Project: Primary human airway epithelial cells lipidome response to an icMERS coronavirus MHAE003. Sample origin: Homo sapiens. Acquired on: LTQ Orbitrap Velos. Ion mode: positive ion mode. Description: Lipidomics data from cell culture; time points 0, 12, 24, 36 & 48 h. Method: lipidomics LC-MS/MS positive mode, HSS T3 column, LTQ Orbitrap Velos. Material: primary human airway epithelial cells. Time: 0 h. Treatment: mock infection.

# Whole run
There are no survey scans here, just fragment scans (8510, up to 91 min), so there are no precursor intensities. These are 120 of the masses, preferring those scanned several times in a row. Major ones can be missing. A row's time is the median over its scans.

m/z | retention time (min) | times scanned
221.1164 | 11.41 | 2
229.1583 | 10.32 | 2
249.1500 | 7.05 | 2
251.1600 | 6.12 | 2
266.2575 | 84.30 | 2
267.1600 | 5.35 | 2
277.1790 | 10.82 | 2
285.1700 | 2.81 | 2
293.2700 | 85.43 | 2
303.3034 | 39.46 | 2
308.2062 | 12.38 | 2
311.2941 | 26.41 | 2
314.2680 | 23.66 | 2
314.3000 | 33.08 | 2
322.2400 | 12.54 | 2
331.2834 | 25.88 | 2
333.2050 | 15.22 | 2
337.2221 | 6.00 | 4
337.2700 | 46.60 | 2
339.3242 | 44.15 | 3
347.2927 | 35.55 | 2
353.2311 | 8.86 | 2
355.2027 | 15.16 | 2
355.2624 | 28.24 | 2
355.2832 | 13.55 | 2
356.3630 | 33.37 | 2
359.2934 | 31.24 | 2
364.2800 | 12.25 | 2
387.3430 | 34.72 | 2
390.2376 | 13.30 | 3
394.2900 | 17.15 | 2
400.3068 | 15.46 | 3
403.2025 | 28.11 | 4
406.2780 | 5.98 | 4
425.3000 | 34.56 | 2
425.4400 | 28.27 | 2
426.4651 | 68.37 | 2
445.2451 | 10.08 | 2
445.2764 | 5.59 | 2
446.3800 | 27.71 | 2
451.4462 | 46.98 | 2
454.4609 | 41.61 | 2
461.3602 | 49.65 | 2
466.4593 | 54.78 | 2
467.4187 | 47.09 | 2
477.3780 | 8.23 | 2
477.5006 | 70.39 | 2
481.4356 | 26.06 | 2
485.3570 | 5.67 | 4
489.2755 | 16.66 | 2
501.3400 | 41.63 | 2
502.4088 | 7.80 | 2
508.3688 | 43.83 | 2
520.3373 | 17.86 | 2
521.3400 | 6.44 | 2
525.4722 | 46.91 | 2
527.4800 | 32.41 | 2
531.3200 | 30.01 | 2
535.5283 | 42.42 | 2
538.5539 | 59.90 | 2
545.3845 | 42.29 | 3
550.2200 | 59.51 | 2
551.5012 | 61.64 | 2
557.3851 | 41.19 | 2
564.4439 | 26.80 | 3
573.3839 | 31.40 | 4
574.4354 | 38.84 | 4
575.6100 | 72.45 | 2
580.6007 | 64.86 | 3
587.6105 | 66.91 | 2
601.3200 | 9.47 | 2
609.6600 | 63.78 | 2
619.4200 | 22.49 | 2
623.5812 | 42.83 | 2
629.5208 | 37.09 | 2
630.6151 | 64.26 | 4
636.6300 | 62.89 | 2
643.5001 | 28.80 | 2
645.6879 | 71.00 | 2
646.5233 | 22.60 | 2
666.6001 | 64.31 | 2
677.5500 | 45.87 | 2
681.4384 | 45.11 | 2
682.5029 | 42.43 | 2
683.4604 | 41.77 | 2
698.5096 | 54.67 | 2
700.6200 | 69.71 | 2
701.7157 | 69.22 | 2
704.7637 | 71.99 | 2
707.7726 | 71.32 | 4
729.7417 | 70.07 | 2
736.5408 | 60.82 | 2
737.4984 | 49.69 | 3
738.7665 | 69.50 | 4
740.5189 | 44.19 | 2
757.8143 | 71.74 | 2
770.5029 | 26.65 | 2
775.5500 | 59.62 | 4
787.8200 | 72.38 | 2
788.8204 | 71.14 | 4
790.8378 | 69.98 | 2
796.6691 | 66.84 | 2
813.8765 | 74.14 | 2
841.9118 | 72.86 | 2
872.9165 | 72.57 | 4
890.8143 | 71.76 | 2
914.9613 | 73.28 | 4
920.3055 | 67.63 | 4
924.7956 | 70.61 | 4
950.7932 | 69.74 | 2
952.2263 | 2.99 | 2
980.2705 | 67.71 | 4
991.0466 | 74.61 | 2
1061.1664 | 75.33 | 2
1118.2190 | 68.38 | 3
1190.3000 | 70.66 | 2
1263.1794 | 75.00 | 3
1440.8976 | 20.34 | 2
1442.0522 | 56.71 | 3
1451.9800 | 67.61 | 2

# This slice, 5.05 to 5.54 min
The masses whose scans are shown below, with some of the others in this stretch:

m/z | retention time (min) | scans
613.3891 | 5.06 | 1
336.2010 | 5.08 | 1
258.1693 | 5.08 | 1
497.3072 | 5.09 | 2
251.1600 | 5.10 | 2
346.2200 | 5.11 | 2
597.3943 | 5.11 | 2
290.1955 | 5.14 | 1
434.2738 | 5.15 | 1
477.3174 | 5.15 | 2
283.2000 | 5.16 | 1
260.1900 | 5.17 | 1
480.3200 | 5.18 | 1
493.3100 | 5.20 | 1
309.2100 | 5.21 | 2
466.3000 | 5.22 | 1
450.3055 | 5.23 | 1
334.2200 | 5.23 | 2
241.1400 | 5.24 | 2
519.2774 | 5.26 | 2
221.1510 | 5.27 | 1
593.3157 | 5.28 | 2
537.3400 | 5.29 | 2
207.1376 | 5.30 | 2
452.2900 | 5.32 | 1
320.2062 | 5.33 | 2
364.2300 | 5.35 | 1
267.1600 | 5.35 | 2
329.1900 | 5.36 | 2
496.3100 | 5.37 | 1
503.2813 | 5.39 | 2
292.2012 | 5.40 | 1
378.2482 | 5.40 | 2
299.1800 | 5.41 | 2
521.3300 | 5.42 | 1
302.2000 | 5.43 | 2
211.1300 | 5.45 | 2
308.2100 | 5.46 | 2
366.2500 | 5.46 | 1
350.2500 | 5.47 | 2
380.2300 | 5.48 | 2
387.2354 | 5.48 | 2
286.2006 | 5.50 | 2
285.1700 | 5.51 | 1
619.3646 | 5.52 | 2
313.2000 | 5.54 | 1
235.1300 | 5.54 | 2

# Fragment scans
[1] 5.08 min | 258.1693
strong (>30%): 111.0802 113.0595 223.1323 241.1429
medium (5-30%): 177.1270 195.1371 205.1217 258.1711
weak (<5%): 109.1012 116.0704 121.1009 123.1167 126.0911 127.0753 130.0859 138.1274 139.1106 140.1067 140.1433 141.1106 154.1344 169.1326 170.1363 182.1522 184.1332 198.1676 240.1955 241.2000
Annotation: Composition C13H24NO4+; not identified further. Confidence 1.00. Likely class: Lactones.
Peak assignments:
- 258.1711 precursor
- 241.1429 C13H21O4+
- 223.1323 C13H19O3+
- 205.1217 C13H17O2+
- 195.1371 C12H19O2+
- 184.1332 C10H18NO2+
- 177.1270 C12H17O+
- 113.0595 C6H9O2+
- 111.0802 C7H11O+

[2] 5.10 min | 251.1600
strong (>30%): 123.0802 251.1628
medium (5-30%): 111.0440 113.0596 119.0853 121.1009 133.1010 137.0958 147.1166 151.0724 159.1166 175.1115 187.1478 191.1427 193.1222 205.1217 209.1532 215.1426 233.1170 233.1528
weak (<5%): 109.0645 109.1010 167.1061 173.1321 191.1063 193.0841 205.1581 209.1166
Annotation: By mass alone: 109.1010 C8H13+. No formula scored well. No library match.

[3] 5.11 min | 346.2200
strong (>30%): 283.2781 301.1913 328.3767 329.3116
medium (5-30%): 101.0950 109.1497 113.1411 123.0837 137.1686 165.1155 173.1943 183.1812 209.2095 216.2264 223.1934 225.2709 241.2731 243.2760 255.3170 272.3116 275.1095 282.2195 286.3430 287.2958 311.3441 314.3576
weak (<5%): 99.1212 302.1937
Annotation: Best ion formula, uncertain: C17H32NO6+. This scan alone may not settle the call. Some main peaks are unassigned, so the spectrum may be mixed.

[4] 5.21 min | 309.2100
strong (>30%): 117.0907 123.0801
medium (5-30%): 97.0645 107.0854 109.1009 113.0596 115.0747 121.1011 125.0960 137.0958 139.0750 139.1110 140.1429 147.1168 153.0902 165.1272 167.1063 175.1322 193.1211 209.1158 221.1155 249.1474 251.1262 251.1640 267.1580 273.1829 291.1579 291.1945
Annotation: By mass alone: 147.1168 C11H15+, 140.1429 C9H18N+, 121.1011 C9H13+, 109.1009 C8H13+, 107.0854 C8H11+. No formula scored well. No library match.

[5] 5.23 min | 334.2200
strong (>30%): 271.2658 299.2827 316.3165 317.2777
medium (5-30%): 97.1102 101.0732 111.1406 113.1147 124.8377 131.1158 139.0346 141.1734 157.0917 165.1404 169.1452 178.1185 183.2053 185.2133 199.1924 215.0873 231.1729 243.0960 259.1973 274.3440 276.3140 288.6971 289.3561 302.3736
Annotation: Best ion formula, uncertain: C16H32NO6+. This scan alone may not settle the call. Some main peaks are unassigned, so the spectrum may be mixed.

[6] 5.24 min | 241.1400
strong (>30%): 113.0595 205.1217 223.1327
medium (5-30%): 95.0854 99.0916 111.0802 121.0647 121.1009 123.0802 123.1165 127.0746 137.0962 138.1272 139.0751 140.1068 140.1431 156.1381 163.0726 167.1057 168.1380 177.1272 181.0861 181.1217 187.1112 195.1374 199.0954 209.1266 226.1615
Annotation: C13H21O4+; most likely C13H20O4 as [M+H]+. No structure assigned. Confidence 0.75.
Peak assignments:
- 223.1327 C13H19O3+
- 205.1217 C13H17O2+
- 199.0954 C10H15O4+
- 195.1374 C12H19O2+
- 187.1112 C13H15O+
- 181.1217 C11H17O2+
- 181.0861 C10H13O3+
- 177.1272 C12H17O+
- 167.1057 C10H15O2+
- 139.0751 C8H11O2+
- 137.0962 C9H13O+
- 127.0746 C7H11O2+
- 123.1165 C9H15+
- 123.0802 C8H11O+
- 121.1009 C9H13+
- 121.0647 C8H9O+
- 113.0595 C6H9O2+
- 111.0802 C7H11O+
- 95.0854 C7H11+

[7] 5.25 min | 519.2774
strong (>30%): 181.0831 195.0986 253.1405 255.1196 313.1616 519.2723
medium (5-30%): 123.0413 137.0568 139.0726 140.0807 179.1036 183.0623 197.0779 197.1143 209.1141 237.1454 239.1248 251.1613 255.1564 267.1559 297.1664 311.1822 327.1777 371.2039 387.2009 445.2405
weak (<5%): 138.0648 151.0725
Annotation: Ranked ion formulas (unconfirmed): C23H44NaO11+, score 0.08. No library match.

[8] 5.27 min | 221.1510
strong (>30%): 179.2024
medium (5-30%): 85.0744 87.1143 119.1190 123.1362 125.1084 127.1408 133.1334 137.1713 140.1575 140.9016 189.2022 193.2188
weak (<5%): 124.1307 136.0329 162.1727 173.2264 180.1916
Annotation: Best ion formula, uncertain: C12H22NaO2+. This scan alone may not settle the call. Some main peaks are unassigned, so the spectrum may be mixed.

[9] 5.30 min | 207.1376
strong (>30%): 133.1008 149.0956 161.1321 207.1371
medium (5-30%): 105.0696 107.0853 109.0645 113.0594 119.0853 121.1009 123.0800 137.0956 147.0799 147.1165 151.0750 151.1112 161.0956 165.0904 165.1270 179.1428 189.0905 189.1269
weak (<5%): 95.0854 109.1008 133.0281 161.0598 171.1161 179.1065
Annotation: Composition C13H19O2+; not identified further. Confidence 0.92.
Peak assignments:
- 207.1371 precursor
- 189.1269 C13H17O+
- 179.1428 C12H19O+
- 179.1065 C11H15O2+
- 171.1161 C13H15+
- 165.1270 C11H17O+
- 165.0904 C10H13O2+
- 161.1321 C12H17+
- 161.0956 C11H13O+
- 151.1112 C10H15O+
- 151.0750 C9H11O2+
- 149.0956 C10H13O+
- 147.1165 C11H15+
- 147.0799 C10H11O+
- 137.0956 C9H13O+
- 133.1008 C10H13+
- 123.0800 C8H11O+
- 121.1009 C9H13+
- 119.0853 C9H11+
- 113.0594 C6H9O2+
- 109.1008 C8H13+
- 109.0645 C7H9O+
- 107.0853 C8H11+
- 105.0696 C8H9+
- 95.0854 C7H11+

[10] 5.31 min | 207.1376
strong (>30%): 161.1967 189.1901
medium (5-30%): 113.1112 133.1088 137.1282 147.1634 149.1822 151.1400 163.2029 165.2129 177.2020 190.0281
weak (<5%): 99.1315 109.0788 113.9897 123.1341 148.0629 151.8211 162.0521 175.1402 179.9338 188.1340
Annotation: Composition C13H19O2+; not identified further. This scan alone may not settle the call. Some main peaks are unassigned, so the spectrum may be mixed.

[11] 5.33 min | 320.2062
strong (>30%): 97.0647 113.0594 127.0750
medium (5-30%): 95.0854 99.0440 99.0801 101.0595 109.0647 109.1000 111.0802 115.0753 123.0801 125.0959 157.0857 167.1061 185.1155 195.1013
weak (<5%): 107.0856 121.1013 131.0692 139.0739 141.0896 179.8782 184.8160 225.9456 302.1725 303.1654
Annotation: C15H30NO6+; most likely C15H26O6 as [M+NH4]+. No structure assigned. Confidence 0.95.
Peak assignments:
- 185.1155 C10H17O3+
- 167.1061 C10H15O2+
- 157.0857 C8H13O3+
- 141.0896 C8H13O2+
- 127.0750 C7H11O2+
- 125.0959 C8H13O+
- 123.0801 C8H11O+
- 121.1013 C9H13+
- 115.0753 C6H11O2+
- 113.0594 C6H9O2+
- 111.0802 C7H11O+
- 109.1000 C8H13+
- 109.0647 C7H9O+
- 107.0856 C8H11+
- 101.0595 C5H9O2+
- 99.0801 C6H11O+
- 99.0440 C5H7O2+
- 97.0647 C6H9O+
- 95.0854 C7H11+
Structure candidates for C15H26O6 [M+NH4]+, most likely first:
- CC1(C)OCC(C2OC(C)(C)OC2C2COC(C)(C)O2)O1 0.12
- other 0.88

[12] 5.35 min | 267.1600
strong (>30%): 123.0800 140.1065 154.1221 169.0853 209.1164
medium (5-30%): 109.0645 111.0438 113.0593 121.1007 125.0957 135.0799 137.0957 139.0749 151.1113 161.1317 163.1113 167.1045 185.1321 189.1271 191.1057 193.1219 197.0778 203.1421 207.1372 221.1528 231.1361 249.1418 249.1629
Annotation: By mass alone: 161.1317 C12H17+, 121.1007 C9H13+. No formula scored well. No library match.

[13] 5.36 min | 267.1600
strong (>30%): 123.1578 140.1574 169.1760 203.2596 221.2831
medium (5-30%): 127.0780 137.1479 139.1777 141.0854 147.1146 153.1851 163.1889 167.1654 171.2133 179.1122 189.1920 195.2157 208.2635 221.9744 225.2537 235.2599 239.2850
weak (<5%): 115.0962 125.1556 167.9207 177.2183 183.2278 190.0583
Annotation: Composition C15H23O4+; not identified further. This scan alone may not settle the call. Some main peaks are unassigned, so the spectrum may be mixed.

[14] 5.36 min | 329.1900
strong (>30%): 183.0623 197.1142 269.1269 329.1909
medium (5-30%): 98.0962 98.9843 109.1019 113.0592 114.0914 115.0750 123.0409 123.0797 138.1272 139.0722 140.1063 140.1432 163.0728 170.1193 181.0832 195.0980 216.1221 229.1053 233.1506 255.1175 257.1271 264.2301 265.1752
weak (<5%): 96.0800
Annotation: Mass differences fit CH2O2 + H2O to 265.1752. By mass alone: 140.1432 C9H18N+, 138.1272 C9H16N+, 109.1019 C8H13+, 98.0962 C6H12N+, 96.0800 C6H10N+. No formula scored well. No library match.

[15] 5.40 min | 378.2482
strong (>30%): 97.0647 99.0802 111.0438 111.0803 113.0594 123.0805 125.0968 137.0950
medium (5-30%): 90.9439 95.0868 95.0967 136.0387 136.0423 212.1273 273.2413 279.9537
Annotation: By mass alone: 125.0968 C8H13O+. Ranked ion formulas (unconfirmed): C18H36NO7+, score 0.47. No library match.

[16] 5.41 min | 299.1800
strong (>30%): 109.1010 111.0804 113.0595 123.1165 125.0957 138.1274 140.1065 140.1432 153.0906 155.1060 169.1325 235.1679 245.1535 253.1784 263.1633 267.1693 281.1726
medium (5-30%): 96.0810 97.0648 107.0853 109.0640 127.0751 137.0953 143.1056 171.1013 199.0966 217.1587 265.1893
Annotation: By mass alone: 140.1432 C9H18N+, 138.1274 C9H16N+, 123.1165 C9H15+, 109.1010 C8H13+, 107.0853 C8H11+, 96.0810 C6H10N+. No formula scored well. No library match.

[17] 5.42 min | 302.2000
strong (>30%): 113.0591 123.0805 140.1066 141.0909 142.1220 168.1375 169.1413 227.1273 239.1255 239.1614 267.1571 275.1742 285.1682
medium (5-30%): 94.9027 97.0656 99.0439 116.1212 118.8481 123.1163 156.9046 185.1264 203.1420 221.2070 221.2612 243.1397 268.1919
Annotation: By mass alone: 123.1163 C9H15+, 97.0656 C6H9O+. No formula scored well. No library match.

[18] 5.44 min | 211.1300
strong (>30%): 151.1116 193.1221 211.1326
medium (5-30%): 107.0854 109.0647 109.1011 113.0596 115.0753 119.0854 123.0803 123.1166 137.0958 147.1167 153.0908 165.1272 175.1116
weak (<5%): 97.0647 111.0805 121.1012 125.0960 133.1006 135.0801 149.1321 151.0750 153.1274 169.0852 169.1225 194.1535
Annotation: Composition C12H19O3+; not identified further. Confidence 0.92.
Peak assignments:
- 211.1326 precursor
- 193.1221 C12H17O2+
- 175.1116 C12H15O+
- 169.1225 C10H17O2+
- 165.1272 C11H17O+
- 153.0908 C9H13O2+
- 151.1116 C10H15O+
- 149.1321 C11H17+
- 147.1167 C11H15+
- 137.0958 C9H13O+
- 133.1006 C10H13+
- 125.0960 C8H13O+
- 123.1166 C9H15+
- 123.0803 C8H11O+
- 119.0854 C9H11+
- 115.0753 C6H11O2+
- 113.0596 C6H9O2+
- 111.0805 C7H11O+
- 109.1011 C8H13+
- 109.0647 C7H9O+
- 107.0854 C8H11+

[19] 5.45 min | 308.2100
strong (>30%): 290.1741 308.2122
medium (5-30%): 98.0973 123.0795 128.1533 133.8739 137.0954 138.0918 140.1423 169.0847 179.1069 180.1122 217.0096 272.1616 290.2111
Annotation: By mass alone: 140.1423 C9H18N+, 98.0973 C6H12N+. No formula scored well. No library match.

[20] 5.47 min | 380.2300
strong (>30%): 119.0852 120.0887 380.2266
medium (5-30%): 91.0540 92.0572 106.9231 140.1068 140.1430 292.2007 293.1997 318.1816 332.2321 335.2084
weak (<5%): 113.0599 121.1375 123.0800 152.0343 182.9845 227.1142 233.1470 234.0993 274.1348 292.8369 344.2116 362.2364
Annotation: Mass differences fit CH3NO to 335.2084. By mass alone: 140.1430 C9H18N+, 119.0852 C9H11+, 91.0540 C7H7+. No formula scored well. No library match.

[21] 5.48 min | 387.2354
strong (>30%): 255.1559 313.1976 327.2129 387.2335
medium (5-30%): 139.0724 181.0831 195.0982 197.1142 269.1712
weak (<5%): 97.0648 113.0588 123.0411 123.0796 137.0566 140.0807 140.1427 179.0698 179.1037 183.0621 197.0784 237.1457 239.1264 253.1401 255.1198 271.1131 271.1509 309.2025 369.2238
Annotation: C18H36NaO7+; most likely C18H36O7 as [M+Na]+. No structure assigned. Confidence 0.71.
Peak assignments:
- 387.2335 precursor
- 327.2129 C16H32NaO5+
- 313.1976 C15H30NaO5+
- 309.2025 C16H30NaO4+
- 271.1131 C11H20NaO6+
- 269.1712 C13H26NaO4+
- 255.1559 C12H24NaO4+
- 255.1198 C11H20NaO5+
- 253.1401 C12H22NaO4+
- 197.1142 C9H18NaO3+
- 197.0784 C8H14NaO4+
- 195.0982 C9H16NaO3+
- 183.0621 C7H12NaO4+
- 181.0831 C8H14NaO3+
- 139.0724 C6H12NaO2+
- 137.0566 C6H10NaO2+
- 123.0411 C5H8NaO2+

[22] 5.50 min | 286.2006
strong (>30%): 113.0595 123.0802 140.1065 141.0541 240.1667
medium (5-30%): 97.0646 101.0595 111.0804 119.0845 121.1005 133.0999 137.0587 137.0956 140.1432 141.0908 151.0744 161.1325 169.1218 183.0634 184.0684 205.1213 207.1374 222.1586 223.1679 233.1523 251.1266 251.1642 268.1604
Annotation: Best ion formula, uncertain: C15H28NO4+. This scan alone may not settle the call. Confidence 0.78.
Peak assignments:
- 251.1642 C15H23O3+
- 233.1523 C15H21O2+
- 223.1679 C14H23O2+
- 207.1374 C13H19O2+
- 205.1213 C13H17O2+
- 169.1218 C10H17O2+
- 161.1325 C12H17+
- 151.0744 C9H11O2+
- 141.0908 C8H13O2+
- 141.0541 C7H9O3+
- 140.1432 C9H18N+
- 140.1065 C8H14NO+
- 137.0956 C9H13O+
- 137.0587 C8H9O2+
- 133.0999 C10H13+
- 123.0802 C8H11O+
- 121.1005 C9H13+
- 119.0845 C9H11+
- 113.0595 C6H9O2+
- 111.0804 C7H11O+
- 101.0595 C5H9O2+
- 97.0646 C6H9O+

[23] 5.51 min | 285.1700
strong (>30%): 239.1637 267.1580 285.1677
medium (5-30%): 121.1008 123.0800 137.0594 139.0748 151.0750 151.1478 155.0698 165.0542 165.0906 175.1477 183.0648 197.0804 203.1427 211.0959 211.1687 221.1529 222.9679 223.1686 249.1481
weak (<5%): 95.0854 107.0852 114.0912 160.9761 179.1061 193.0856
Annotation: Best ion formula, uncertain: C15H25O5+. This ion alone may not settle the call. Confidence 0.84.
Peak assignments:
- 285.1677 precursor
- 267.1580 C15H23O4+
- 249.1481 C15H21O3+
- 239.1637 C14H23O3+
- 223.1686 C14H23O2+
- 221.1529 C14H21O2+
- 211.1687 C13H23O2+
- 211.0959 C11H15O4+
- 203.1427 C14H19O+
- 197.0804 C10H13O4+
- 183.0648 C9H11O4+
- 179.1061 C11H15O2+
- 175.1477 C13H19+
- 165.0906 C10H13O2+
- 155.0698 C8H11O3+
- 151.1478 C11H19+
- 151.0750 C9H11O2+
- 139.0748 C8H11O2+
- 137.0594 C8H9O2+
- 123.0800 C8H11O+
- 121.1008 C9H13+
- 107.0852 C8H11+
- 95.0854 C7H11+

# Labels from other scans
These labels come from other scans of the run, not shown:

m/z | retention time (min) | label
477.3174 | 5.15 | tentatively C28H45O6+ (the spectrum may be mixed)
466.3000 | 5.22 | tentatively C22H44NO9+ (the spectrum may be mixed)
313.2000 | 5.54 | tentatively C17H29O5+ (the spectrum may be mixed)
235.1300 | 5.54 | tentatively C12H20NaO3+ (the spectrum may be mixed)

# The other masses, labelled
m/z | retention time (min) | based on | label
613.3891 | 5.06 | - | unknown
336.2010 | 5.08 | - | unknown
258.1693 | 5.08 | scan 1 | C13H24NO4+
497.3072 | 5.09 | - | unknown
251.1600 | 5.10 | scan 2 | unknown
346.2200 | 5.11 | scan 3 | tentatively C17H32NO6+ (the spectrum may be mixed)
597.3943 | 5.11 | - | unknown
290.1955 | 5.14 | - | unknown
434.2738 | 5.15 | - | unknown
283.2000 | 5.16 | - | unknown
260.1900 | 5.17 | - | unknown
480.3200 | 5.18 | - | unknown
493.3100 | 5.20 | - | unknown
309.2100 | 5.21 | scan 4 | unknown
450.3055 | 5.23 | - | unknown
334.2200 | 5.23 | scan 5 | tentatively C16H32NO6+ (the spectrum may be mixed)
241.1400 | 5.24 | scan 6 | probably C13H20O4 [M+H]+
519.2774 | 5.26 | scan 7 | unknown
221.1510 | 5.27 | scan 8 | tentatively C12H22NaO2+ (the spectrum may be mixed)
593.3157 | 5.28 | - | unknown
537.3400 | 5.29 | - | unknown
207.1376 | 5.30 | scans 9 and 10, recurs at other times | C13H19O2+ (perhaps background, or a peak's tail)
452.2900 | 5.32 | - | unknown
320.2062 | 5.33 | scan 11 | probably C15H26O6 [M+NH4]+
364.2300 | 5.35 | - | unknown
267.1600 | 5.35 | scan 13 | probably C15H23O4+ (the spectrum may be mixed)
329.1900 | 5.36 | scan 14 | unknown
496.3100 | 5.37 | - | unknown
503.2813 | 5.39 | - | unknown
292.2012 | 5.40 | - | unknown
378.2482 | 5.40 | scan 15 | unknown
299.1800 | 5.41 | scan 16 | unknown
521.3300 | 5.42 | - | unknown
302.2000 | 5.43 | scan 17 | unknown
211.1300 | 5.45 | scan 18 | C12H19O3+
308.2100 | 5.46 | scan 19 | unknown
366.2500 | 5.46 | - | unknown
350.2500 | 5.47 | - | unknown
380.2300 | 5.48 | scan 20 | unknown
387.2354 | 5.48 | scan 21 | probably C18H36O7 [M+Na]+
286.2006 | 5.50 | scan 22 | tentatively C15H28NO4+
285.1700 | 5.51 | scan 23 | tentatively C15H25O5+
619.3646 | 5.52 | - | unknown